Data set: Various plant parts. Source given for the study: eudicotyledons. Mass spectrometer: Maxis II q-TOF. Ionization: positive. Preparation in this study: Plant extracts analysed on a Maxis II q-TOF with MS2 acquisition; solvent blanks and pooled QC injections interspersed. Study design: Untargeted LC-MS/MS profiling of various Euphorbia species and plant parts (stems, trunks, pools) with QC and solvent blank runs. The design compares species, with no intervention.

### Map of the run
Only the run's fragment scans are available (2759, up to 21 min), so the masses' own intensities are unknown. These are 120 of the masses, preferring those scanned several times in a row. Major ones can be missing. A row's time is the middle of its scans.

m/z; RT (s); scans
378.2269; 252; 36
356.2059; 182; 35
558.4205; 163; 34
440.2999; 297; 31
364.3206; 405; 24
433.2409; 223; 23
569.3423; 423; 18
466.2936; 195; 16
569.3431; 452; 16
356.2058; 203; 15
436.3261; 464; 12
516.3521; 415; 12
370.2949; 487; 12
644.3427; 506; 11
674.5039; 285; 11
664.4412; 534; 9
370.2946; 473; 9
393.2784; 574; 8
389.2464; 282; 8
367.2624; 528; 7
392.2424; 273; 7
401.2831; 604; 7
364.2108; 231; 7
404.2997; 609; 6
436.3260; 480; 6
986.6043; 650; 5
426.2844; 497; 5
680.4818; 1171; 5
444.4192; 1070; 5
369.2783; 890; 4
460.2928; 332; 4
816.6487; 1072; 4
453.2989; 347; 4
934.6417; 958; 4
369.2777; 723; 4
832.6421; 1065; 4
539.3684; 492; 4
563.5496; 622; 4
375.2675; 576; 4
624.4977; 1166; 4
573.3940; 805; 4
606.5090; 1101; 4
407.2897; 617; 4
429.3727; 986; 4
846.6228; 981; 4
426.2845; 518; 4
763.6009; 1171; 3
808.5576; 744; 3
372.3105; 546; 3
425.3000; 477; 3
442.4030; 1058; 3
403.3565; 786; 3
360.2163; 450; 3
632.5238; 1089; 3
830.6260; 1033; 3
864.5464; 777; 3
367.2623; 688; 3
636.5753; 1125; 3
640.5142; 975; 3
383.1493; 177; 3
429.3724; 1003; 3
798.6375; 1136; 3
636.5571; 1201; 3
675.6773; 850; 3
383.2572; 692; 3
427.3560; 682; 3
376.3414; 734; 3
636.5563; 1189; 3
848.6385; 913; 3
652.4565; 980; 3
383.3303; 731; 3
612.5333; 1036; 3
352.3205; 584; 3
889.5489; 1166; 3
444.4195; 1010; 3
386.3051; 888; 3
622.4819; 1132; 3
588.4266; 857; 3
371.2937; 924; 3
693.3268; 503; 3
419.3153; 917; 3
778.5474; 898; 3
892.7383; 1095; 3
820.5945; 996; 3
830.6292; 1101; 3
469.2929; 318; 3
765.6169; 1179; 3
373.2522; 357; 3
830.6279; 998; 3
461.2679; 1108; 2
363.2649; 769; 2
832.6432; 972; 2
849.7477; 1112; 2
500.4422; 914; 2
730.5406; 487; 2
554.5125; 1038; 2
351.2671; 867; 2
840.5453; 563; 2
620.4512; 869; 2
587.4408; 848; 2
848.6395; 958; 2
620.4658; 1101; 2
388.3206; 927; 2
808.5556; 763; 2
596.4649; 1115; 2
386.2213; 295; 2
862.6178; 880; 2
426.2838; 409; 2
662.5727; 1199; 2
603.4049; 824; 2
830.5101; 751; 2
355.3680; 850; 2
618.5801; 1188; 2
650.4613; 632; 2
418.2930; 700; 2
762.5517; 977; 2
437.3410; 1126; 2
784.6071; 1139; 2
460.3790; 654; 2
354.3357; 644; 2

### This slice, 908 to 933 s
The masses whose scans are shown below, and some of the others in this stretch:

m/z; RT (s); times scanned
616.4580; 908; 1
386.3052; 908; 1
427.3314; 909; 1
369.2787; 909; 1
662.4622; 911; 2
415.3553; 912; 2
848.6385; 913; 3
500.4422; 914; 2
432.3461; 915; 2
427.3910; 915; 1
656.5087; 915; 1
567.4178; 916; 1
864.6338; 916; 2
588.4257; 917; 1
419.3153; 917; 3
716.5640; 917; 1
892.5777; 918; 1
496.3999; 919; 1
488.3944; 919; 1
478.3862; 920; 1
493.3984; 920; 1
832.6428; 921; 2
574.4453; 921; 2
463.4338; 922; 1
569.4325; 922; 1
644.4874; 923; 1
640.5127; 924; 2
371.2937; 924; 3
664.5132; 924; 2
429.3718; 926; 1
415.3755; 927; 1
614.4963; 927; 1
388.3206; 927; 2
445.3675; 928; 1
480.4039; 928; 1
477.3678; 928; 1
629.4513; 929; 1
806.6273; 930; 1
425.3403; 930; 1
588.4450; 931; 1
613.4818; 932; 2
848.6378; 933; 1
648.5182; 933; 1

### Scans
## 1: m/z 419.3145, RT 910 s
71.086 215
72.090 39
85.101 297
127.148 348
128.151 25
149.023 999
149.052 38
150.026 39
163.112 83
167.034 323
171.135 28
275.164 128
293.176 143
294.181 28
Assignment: [M+H]+ of C26H42O4; a weak lead is Diisononyl phthalate, CC(C)CCCCCCOC(=O)c1ccccc1C(=O)OCCCCCCC(C)C or something close to it. Confidence 0.54. Class: Benzene and substituted derivatives.
Fragment ions: 275.164: C17H23O3+ | 167.034: C8H7O4+ | 163.112: C11H15O+ | 149.023: C8H5O3+ | 127.148: C9H19+ | 85.101: C6H13+

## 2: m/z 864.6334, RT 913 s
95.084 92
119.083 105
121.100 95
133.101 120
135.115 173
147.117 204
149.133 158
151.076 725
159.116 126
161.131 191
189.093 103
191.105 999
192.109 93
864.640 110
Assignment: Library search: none. No confident formula. Small ions: 159.116 C12H15+.

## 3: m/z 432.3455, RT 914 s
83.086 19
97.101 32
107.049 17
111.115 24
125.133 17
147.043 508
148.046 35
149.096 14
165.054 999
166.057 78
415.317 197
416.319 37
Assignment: Ion C27H46NO3+, likely [M+NH4]+ of C27H42O3; structure open. Confidence 0.94.
Fragment ions: 415.317: C27H43O3+ (NH3 lost) | 165.054: C9H9O3+ | 147.043: C9H7O2+
Possible structures for C27H42O3 [M+NH4]+ (probability): [(Z)-octadec-9-enyl] (E)-3-(4-hydroxyphenyl)prop-2-enoate, CCCCCCCCC=CCCCCCCCCOC(=O)C=Cc1ccc(O)cc1 14% | other 86%

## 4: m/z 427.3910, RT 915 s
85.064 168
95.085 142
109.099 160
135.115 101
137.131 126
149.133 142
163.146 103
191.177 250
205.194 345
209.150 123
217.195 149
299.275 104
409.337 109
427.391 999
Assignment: The ion is C30H51O+. A better scan would help confirm this.

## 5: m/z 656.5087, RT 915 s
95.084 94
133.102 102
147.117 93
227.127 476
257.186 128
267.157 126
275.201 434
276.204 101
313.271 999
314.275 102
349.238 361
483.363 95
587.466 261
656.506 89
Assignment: The ion is C37H70NO8+. Confidence 0.92.
Fragment ions: 656.506: C37H70NO8+ (precursor) | 349.238: C24H31NO+• | 313.271: C19H37O3+ | 275.201: C18H27O2+ | 267.157: C15H23O4+ | 227.127: C12H19O4+

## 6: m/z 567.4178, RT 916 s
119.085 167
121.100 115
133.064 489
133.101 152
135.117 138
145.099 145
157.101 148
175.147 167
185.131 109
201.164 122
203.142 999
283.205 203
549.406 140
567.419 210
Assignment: Ion C40H55O2+, likely [M+H]+ of C40H54O2; structure open. Confidence 0.90. Class: Prenol lipids.
Fragment ions: 567.419: C40H55O2+ (precursor) | 549.406: C40H53O+ (H2O lost) | 283.205: C20H27O+ | 203.142: C14H19O+ | 185.131: C14H17+ | 157.101: C12H13+ | 133.064: C9H9O+ | 119.085: C9H11+
Possible structures for C40H54O2 [M+H]+ (probability): 3'-Hydroxyechinenone, CC(C=CC=C(C)C=CC1=C(C)CC(O)CC1(C)C)=CC=CC=C(C)C=CC=C(C)C=CC1=C(C)C(=O)CCC1(C)C 17% | 4'-hydroxyechinenone, CC(C=CC=C(C)C=CC1=C(C)C(=O)CCC1(C)C)=CC=CC=C(C)C=CC=C(C)C=CC1=C(C)C(O)CCC1(C)C 10% | CC(C=CC=C(C)C=CC1=C(C)C(=O)CCC1(C)C)=CC=CC=C(C)C=CC=C(C)C=CC1=C(C)CCC(O)C1(C)C 4% | other 69%

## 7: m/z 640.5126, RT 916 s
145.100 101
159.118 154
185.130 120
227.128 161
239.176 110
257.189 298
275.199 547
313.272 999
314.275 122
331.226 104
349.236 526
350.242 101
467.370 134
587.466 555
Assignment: Tentative composition C37H70NO7+.
Fragment ions: 587.466: C37H63O5+ (2 H2O + NH3 lost) | 467.370: C28H51O5+ | 349.236: C21H33O4+ | 331.226: C21H31O3+ | 313.272: C19H37O3+ | 275.199: C18H27O2+ | 257.189: C18H25O+ | 227.128: C12H19O4+ | 145.100: C11H13+

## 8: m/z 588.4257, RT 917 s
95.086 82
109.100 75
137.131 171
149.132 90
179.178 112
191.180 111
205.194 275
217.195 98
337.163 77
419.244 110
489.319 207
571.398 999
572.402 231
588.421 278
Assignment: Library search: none. Ranked ion formulas (unconfirmed): C35H58NO6+, score 0.72. If right, neutral C35H54O6, [M+NH4]+. Assuming C35H58NO6+: fragments: 571.398 C35H55O6+, 489.319 C29H45O6+, 337.163 C18H25O6+, 217.195 C16H25+, 205.194 C15H25+, 191.180 C14H23+, 137.131 C10H17+, 109.100 C8H13+, 95.086 C7H11+. Precursor loses NH3 to 571.398.

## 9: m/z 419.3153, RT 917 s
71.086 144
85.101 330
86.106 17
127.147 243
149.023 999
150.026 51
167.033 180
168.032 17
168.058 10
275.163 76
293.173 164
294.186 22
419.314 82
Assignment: [M+H]+ of C26H42O4; a weak lead is Diisononyl phthalate, CC(C)CCCCCCOC(=O)c1ccccc1C(=O)OCCCCCCC(C)C or something close to it. Confidence 0.56. Class: Benzene and substituted derivatives.
Fragment ions: 419.314: C26H43O4+ (precursor) | 293.173: C17H25O4+ | 275.163: C17H23O3+ | 167.033: C8H7O4+ | 149.023: C8H5O3+ | 127.147: C9H19+ | 85.101: C6H13+ | 71.086: C5H11+

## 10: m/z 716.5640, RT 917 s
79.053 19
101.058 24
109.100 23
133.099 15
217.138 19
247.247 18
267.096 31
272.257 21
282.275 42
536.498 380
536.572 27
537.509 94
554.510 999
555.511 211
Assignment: [M+H-H2O]+ of HexCer 34:0;O4, C40H79NO10. Confidence 0.95.
Fragment ions: 554.510: C34H68NO4+

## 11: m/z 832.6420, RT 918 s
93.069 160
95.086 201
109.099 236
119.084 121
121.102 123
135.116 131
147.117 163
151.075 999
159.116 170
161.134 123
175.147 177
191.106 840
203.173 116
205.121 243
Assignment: Tentative composition C53H86NO6+. Confidence 0.61.
Fragment ions: 205.121: C13H17O2+ | 191.106: C12H15O2+ | 159.116: C12H15+ | 151.075: C9H11O2+ | 93.069: C7H9+

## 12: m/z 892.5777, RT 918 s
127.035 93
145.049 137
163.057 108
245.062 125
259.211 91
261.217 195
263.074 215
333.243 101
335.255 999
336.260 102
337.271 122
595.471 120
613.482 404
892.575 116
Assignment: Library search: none. No confident formula.

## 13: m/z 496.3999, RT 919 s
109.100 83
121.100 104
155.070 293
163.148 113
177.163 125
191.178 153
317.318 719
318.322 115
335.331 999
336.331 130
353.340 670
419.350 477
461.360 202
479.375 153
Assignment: Ion C29H54NO5+, likely [M+NH4]+ of C29H50O5; structure open. Confidence 0.99.
Fragment ions: 461.360: C29H49O4+ (H2O + NH3 lost) | 419.350: C27H47O3+ (C2H7NO2 lost) | 353.340: C23H45O2+ | 335.331: C23H43O+ | 317.318: C23H41+ | 177.163: C13H21+ | 163.148: C12H19+ | 155.070: C8H11O3+ | 109.100: C8H13+

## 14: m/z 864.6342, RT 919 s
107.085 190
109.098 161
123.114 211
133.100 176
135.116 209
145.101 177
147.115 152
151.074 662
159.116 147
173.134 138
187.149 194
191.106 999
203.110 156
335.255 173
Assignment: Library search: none. No confident formula. Small ions: 159.116 C12H15+, 145.101 C11H13+, 107.085 C8H11+.

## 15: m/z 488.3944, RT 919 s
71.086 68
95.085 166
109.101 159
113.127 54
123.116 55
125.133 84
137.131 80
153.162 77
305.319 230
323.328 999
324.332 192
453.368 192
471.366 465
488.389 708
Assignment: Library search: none. No confident formula. Precursor loses NH3 to 471.366. Small ions: 109.101 C8H13+, 95.085 C7H11+, 71.086 C5H11+.

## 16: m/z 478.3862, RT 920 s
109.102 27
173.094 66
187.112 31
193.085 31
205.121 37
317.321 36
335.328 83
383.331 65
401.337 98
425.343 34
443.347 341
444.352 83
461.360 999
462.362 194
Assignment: Tentative composition C29H52NO4+. This ion alone may not settle the call. Confidence 0.74.
Fragment ions: 461.360: C29H49O4+ (NH3 lost) | 173.094: C12H13O+

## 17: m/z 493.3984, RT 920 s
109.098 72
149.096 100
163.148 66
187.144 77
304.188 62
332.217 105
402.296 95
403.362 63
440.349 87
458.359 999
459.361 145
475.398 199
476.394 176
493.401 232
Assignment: Tentative composition C29H53N2O4+.

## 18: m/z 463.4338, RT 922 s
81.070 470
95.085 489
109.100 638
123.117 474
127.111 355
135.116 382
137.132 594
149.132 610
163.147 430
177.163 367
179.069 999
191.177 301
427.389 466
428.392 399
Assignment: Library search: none. No confident formula. Small ions: 163.147 C12H19+, 137.132 C10H17+, 109.100 C8H13+, 95.085 C7H11+, 81.070 C6H9+.

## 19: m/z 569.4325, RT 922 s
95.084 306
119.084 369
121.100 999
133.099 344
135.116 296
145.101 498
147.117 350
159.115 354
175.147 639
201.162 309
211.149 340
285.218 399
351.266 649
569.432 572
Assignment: [M+H]+ of C40H56O2; a weak lead is Zeaxanthin, CC(C=CC=C(C)C=CC1=C(C)CC(O)CC1(C)C)=CC=CC=C(C)C=CC=C(C)C=CC1=C(C)CC(O)CC1(C)C or something close to it. Confidence 0.62. Class: Prenol lipids.
Fragment ions: 569.432: C40H57O2+ (precursor) | 351.266: C25H35O+ | 201.162: C15H21+ | 145.101: C11H13+ | 95.084: C7H11+
Possible structures for C40H56O2 [M+H]+ (probability): Zeaxanthin, CC(C=CC=C(C)C=CC1=C(C)CC(O)CC1(C)C)=CC=CC=C(C)C=CC=C(C)C=CC1=C(C)CC(O)CC1(C)C 47% | other 53%

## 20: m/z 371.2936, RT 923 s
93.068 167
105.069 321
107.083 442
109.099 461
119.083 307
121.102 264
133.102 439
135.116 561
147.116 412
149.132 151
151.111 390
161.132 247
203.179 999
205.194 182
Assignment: The ion is C25H39O2+. Confidence 0.96.
Fragment ions: 205.194: C15H25+ | 203.179: C15H23+ | 151.111: C10H15O+ | 105.069: C8H9+

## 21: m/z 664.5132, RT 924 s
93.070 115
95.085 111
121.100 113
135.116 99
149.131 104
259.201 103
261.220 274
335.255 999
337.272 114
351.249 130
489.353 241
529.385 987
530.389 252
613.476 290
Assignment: Tentative composition C37H71NNaO7+. This ion alone may not settle the call. Confidence 0.73.
Fragment ions: 489.353: C28H50NaO5+ | 351.249: C19H36NaO4+ | 337.272: C21H37O3+ | 335.255: C19H36NaO3+ | 261.220: C18H29O+ | 95.085: C7H11+ | 93.070: C7H9+

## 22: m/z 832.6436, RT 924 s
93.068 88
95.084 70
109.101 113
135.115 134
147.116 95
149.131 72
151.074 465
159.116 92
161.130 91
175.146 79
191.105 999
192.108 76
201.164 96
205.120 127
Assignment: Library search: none. No confident formula. Small ions: 159.116 C12H15+, 109.101 C8H13+.

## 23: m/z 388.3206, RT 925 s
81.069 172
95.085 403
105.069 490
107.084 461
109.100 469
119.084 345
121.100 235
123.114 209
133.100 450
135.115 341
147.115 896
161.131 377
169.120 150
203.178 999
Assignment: Tentative composition C25H42NO2+. This ion alone may not settle the call. Confidence 0.85.
Fragment ions: 203.178: C15H23+ | 109.100: C8H13+ | 105.069: C8H9+ | 95.085: C7H11+ | 81.069: C6H9+

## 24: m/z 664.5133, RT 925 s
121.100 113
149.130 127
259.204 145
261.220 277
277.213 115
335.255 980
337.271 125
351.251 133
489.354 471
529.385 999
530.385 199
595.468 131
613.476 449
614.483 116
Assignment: Tentative composition C39H70NO7+. Confidence 0.64.
Fragment ions: 489.354: C30H49O5+ | 351.251: C21H35O4+ | 337.271: C21H37O3+ | 335.255: C21H35O3+ | 261.220: C18H29O+ | 259.204: C18H27O+

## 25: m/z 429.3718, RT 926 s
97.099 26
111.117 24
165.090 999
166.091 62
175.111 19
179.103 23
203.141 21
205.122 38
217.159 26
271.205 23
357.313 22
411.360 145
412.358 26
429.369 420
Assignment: The ion is C29H49O2+. Confidence 0.98.
Fragment ions: 429.369: C29H49O2+ (precursor) | 411.360: C29H47O+ (H2O lost) | 165.090: C10H13O2+

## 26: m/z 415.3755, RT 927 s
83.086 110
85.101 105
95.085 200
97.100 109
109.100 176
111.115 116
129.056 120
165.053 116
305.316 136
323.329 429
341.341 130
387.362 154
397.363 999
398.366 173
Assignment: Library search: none. No confident formula. Precursor loses H2O to 397.363. Small ions: 97.100 C7H13+, 95.085 C7H11+, 85.101 C6H13+, 83.086 C6H11+.

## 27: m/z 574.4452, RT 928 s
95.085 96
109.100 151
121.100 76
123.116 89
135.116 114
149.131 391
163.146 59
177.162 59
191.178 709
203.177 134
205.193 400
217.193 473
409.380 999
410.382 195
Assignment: Ion C35H60NO5+, likely [M+NH4]+ of C35H56O5; structure open. Confidence 0.95. Class: Prenol lipids.
Fragment ions: 409.380: C30H49+ | 217.193: C16H25+ | 191.178: C14H23+ | 95.085: C7H11+

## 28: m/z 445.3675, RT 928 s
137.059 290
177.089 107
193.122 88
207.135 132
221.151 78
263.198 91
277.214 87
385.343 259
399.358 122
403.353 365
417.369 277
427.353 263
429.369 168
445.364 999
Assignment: The ion is C29H49O3+. A better scan would help confirm this.

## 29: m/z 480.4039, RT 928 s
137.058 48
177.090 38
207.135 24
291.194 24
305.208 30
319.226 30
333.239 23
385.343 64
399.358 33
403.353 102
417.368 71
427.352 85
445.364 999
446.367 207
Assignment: Ion C29H54NO4+, likely [M+NH4]+ of C29H50O4; structure open. A better scan would help confirm this. Confidence 0.85.
Fragment ions: 445.364: C29H49O3+ (H2O + NH3 lost) | 137.058: C8H9O2+

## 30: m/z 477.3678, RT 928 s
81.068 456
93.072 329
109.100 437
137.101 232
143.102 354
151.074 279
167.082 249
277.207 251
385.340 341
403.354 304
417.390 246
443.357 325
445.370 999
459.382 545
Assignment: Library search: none. No confident formula. Small ions: 109.100 C8H13+.

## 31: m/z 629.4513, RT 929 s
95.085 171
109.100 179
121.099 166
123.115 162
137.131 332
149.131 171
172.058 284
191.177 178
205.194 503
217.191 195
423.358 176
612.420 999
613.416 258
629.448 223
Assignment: Tentative composition C37H61N2O6+.

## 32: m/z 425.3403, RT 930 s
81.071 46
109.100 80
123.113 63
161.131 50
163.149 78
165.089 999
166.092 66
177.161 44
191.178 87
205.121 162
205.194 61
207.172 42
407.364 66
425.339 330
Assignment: Tentative composition C29H45O2+. This ion alone may not settle the call. Much of the strong signal is not assigned to this ion.

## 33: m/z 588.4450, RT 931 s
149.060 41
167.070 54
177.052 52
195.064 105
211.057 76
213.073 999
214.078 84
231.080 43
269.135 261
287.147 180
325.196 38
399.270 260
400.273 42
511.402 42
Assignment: Tentative composition C32H62NO8+. A better scan would help confirm this. Much of the strong signal is not assigned to this ion.

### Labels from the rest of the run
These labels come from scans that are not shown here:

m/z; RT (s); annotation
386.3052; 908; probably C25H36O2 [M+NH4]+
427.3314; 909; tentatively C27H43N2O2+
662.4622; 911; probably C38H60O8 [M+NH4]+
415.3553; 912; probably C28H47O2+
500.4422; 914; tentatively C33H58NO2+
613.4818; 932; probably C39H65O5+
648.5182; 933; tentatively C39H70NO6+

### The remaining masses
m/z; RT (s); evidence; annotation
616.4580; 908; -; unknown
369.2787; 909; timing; probably [M+H]+ of the molecule that gives 386.3052 (C25H36O2)
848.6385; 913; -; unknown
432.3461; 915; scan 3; probably C27H42O3 [M+NH4]+
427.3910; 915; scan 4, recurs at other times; probably C30H51O+ (perhaps background, or a peak's tail)
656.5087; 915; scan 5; C37H70NO8+
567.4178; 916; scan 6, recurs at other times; probably C40H54O2 [M+H]+ (perhaps background, or a peak's tail)
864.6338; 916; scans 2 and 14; unknown
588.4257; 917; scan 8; unknown
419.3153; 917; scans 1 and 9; tentatively Diisononyl phthalate or an isomer, C26H42O4 [M+H]+, usually a lab contaminant
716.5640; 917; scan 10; HexCer 34:0;O4, C40H79NO10 [M+H-H2O]+
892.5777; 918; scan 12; unknown
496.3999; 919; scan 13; probably C29H50O5 [M+NH4]+
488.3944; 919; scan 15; unknown
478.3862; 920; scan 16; tentatively C29H52NO4+
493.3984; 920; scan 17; tentatively C29H53N2O4+
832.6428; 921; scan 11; tentatively C53H86NO6+
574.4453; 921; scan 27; probably C35H56O5 [M+NH4]+
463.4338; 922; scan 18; unknown
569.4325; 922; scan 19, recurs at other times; tentatively Zeaxanthin or an isomer, C40H56O2 [M+H]+ (perhaps background, or a peak's tail)
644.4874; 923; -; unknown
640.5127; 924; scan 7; tentatively C37H70NO7+
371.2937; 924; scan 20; C25H39O2+
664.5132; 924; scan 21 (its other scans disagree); tentatively C37H71NNaO7+
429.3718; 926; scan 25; C29H49O2+
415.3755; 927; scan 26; unknown
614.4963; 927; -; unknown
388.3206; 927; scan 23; tentatively C25H42NO2+
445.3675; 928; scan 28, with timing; probably [M+H-H2O]+ of the molecule that gives 480.4039 (C29H50O4)
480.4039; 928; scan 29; probably C29H50O4 [M+NH4]+
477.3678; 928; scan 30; unknown
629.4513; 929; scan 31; tentatively C37H61N2O6+
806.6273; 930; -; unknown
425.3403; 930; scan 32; tentatively C29H45O2+ (the spectrum may be mixed)
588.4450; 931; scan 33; tentatively C32H62NO8+ (the spectrum may be mixed)
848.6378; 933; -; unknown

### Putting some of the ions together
- At 908 s, 2 masses probably come from one molecule, C25H36O2: 386.3052 [M+NH4]+ and 369.2787 [M+H]+.
- At 928 s, 2 masses probably come from one molecule, C29H50O4: 480.4039 [M+NH4]+ and 445.3675 [M+H-H2O]+.